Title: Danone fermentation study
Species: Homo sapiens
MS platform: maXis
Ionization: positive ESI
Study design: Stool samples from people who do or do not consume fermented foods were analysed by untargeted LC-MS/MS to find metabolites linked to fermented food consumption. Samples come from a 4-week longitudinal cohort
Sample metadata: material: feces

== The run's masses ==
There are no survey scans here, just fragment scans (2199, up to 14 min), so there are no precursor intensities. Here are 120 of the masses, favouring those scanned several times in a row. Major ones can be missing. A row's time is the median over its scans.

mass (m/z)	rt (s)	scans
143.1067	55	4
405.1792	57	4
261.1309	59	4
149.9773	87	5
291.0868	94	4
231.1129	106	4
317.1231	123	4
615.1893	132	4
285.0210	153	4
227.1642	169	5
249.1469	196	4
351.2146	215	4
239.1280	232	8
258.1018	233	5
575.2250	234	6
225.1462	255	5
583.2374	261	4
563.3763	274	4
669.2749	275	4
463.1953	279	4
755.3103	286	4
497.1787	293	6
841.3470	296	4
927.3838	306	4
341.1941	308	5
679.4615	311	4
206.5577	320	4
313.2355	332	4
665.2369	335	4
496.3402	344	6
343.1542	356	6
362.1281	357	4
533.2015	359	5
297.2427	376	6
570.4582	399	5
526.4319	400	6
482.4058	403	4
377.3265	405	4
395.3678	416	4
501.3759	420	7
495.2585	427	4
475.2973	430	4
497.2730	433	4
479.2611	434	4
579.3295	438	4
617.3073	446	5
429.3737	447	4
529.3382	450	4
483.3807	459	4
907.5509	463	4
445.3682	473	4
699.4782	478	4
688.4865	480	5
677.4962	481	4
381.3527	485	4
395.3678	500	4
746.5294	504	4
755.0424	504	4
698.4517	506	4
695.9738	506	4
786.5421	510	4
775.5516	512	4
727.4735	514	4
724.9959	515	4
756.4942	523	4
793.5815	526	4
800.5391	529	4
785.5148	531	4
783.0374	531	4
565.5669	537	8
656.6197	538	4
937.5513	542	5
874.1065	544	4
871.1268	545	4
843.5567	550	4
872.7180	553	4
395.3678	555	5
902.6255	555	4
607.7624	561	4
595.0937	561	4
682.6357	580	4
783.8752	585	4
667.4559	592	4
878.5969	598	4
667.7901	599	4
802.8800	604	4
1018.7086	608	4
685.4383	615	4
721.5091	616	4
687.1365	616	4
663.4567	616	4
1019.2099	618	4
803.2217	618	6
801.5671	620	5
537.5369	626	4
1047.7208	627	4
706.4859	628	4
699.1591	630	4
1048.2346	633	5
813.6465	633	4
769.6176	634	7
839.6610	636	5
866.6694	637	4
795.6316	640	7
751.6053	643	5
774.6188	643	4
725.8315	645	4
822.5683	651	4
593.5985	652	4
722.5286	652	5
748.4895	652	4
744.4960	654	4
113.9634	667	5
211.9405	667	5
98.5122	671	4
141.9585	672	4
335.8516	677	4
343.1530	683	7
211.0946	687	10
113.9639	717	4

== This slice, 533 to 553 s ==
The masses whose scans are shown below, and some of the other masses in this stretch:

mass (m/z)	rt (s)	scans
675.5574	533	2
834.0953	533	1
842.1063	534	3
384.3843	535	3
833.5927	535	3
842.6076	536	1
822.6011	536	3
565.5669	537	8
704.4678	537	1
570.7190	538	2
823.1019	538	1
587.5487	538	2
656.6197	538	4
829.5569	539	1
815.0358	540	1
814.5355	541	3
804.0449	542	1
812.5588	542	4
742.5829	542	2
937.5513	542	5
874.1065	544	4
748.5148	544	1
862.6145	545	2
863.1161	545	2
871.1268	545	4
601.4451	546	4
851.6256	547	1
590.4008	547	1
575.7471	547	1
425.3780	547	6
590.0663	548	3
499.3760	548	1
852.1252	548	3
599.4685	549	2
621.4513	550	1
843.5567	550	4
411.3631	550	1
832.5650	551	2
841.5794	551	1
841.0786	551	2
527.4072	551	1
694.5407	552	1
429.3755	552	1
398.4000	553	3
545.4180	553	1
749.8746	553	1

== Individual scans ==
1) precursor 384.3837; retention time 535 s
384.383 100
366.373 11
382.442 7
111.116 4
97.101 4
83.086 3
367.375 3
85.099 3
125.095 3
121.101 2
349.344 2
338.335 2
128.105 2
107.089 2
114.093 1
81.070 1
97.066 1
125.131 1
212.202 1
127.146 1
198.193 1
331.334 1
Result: The ion is C24H50NO2+.

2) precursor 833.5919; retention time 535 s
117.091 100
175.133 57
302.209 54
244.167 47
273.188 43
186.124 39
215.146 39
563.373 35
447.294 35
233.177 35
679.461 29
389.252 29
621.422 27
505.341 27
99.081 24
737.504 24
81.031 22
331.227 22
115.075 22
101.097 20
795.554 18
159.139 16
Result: Low-mass fragments fit 117.091 C6H13O2+, 115.075 C6H11O2+, 101.097 C6H13O+, 99.081 C6H11O+.

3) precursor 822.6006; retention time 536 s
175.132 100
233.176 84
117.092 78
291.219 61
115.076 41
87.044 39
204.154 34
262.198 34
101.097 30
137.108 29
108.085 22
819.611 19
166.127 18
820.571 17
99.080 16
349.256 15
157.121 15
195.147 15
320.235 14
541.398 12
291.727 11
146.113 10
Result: Low-mass fragments fit 137.108 C8H13N2+, 87.044 C4H7O2+.

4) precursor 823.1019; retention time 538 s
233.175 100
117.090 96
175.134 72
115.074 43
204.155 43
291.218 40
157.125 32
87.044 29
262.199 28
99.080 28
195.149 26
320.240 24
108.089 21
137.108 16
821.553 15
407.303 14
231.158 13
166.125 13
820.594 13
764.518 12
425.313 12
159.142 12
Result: Low-mass fragments fit 137.108 C8H13N2+, 87.044 C4H7O2+.

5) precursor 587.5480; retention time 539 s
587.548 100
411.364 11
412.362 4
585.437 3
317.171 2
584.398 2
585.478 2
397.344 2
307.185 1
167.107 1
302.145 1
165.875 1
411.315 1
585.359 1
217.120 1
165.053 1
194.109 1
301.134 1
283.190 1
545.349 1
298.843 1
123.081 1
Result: Tentative composition C36H72N2NaO2+. Another ion of the same compound would help confirm this.

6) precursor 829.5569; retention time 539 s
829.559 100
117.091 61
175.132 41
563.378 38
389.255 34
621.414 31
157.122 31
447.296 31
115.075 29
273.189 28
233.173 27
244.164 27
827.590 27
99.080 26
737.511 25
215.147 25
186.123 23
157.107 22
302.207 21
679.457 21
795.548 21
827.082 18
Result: Low-mass fragments fit 117.091 C6H13O2+, 99.080 C6H11O+.

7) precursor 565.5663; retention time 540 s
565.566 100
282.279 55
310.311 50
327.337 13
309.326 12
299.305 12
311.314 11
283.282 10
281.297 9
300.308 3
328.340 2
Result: Likely N-[2-(hexadecanoylamino)ethyl]octadecanamide, CCCCCCCCCCCCCCCCCC(=O)NCCNC(=O)CCCCCCCCCCCCCCC or a close isomer (C36H72N2O2, [M+H]+).
Peak formulas, by exact mass:
282.279 C18H36NO+
299.305 C18H39N2O+
309.326 C20H41N2+
310.311 C20H40NO+
327.337 C20H43N2O+
565.566 C36H73N2O2+ (precursor)

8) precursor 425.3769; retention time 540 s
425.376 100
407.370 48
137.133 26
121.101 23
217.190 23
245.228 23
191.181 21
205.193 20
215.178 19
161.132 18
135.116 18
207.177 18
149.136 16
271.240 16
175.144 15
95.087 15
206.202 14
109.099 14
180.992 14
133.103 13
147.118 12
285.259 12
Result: The ion is C30H49O+.

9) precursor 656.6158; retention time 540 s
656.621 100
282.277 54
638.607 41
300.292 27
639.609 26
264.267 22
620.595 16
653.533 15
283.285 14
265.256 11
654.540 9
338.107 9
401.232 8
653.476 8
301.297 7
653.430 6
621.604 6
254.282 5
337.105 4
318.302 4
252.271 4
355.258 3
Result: Likely formula C40H81NO5 ([M+H]+, ion C40H82NO5+).

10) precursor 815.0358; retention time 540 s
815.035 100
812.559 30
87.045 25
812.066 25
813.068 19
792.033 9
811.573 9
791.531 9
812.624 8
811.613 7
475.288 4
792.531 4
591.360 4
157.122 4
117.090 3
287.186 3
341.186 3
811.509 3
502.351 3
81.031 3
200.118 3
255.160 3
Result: Low-mass fragments fit 157.122 C9H17O2+, 87.045 C4H7O2+.

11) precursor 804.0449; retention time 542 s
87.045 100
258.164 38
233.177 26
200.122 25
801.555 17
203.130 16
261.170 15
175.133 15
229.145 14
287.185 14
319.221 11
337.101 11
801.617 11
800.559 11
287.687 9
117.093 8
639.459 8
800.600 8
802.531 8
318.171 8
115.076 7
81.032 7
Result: Low-mass fragments fit 115.076 C6H11O2+, 87.045 C4H7O2+.

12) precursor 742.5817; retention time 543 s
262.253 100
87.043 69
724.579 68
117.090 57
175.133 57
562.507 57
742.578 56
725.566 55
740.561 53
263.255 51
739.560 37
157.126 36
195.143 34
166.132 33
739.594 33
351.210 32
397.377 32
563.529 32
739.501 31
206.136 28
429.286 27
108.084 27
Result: Tentative composition C42H80NO9+.

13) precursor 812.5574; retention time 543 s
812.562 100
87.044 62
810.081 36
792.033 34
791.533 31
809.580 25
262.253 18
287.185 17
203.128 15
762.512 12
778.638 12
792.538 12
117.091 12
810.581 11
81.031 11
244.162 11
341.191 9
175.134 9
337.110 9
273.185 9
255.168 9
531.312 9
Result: Low-mass fragments fit 87.044 C4H7O2+.

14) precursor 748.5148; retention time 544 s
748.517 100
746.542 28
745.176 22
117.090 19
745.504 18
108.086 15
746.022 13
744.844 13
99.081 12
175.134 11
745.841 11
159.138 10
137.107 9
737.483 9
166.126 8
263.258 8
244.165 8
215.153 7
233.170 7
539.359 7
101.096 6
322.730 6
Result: Low-mass fragments fit 159.138 C9H19O2+, 137.107 C8H13N2+, 99.081 C6H11O+.

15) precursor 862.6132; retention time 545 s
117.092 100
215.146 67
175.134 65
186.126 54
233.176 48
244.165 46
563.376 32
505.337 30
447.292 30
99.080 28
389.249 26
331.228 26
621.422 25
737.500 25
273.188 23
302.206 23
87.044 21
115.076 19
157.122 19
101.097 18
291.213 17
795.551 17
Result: Low-mass fragments fit 117.092 C6H13O2+, 115.076 C6H11O2+, 87.044 C4H7O2+.

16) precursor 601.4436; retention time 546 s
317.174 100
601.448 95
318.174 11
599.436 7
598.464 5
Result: Tentative composition C37H61O6+. This scan alone may not settle the call.
Peak formulas, by exact mass:
317.174 C19H25O4+
601.448 C37H61O6+ (precursor)

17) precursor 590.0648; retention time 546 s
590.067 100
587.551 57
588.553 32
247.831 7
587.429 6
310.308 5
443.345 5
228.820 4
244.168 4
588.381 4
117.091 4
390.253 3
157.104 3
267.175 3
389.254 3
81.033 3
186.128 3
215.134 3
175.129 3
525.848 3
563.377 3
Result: Likely inorganic or metal-containing ion.

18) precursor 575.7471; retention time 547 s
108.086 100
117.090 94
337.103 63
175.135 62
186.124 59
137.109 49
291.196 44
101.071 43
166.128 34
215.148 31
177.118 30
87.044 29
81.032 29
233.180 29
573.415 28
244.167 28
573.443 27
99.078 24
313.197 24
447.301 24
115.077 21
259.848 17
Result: Low-mass fragments fit 101.071 C4H9N2O+, 87.044 C4H7O2+.

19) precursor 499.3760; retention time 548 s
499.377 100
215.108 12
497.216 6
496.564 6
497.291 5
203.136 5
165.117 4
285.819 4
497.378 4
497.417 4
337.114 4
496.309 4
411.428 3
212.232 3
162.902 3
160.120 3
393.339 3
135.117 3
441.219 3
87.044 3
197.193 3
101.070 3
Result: Tentative composition C30H52NaO4+. This scan alone may not settle the call.

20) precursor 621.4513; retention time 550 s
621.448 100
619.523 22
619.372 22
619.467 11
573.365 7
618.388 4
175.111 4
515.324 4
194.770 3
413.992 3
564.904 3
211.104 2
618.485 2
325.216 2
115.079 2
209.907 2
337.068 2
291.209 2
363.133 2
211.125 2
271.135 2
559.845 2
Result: Tentative composition C38H62NaO5+. Another ion of the same compound would help confirm this.

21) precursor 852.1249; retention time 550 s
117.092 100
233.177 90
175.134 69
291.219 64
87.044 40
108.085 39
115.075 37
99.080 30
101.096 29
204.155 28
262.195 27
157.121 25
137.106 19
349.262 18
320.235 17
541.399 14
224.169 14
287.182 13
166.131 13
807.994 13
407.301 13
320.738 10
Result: Low-mass fragments fit 137.106 C8H13N2+, 101.096 C6H13O+, 87.044 C4H7O2+.

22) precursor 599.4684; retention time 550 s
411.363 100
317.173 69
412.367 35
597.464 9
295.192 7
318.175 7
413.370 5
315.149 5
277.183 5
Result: Tentative composition C38H63O5+. This scan alone may not settle the call.
Peak formulas, by exact mass:
295.192 C17H27O4+
317.173 C19H25O4+
411.363 C29H47O+

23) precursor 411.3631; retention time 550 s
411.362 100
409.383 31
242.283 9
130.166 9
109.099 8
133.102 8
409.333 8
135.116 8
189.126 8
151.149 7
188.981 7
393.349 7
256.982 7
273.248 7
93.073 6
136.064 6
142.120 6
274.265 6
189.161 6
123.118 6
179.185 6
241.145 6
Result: The ion is C29H47O+. This scan alone may not settle the call.

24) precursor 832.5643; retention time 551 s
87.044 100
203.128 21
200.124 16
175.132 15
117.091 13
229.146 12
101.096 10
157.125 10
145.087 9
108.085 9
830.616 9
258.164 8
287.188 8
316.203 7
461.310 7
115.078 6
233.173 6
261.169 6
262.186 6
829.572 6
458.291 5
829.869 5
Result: Low-mass fragments fit 117.091 C6H13O2+, 87.044 C4H7O2+.

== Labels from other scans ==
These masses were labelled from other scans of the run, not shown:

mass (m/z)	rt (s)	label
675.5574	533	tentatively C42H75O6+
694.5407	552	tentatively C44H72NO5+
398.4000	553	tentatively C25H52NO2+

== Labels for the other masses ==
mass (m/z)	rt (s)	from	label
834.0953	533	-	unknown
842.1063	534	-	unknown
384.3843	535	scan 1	probably C24H50NO2+
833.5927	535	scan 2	unknown
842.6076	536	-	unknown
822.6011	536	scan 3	unknown
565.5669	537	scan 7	likely N-[2-(hexadecanoylamino)ethyl]octadecanamide or an isomer, C36H72N2O2 [M+H]+, usually a lab contaminant
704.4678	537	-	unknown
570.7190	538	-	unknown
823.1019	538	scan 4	unknown
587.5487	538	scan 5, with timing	probably [M+Na]+ of the molecule that gives 565.5669 (likely N-[2-(hexadecanoylamino)ethyl]octadecanamide or an isomer), usually a lab contaminant
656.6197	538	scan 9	probably C40H81NO5 [M+H]+
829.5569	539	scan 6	unknown
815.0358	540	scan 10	unknown
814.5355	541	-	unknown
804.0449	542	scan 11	unknown
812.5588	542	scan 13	unknown
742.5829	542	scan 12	tentatively C42H80NO9+
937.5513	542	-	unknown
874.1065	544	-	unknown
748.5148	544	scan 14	unknown
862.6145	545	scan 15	unknown
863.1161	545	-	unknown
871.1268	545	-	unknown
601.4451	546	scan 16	tentatively C37H61O6+
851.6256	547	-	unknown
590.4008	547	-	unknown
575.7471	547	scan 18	unknown
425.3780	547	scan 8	probably C30H49O+
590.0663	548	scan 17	probably an inorganic or metal-containing ion
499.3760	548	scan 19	tentatively C30H52NaO4+
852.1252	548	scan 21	unknown
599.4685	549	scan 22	tentatively C38H63O5+
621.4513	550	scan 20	tentatively C38H62NaO5+
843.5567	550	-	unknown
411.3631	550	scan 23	probably C29H47O+
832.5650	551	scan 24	unknown
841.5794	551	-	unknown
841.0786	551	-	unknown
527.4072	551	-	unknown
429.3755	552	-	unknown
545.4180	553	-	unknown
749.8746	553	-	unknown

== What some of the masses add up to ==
- At 537 s, 2 masses probably come from one molecule, likely N-[2-(hexadecanoylamino)ethyl]octadecanamide or an isomer (C36H72N2O2), usually a lab contaminant: 565.5669 [M+H]+ and 587.5487 [M+Na]+.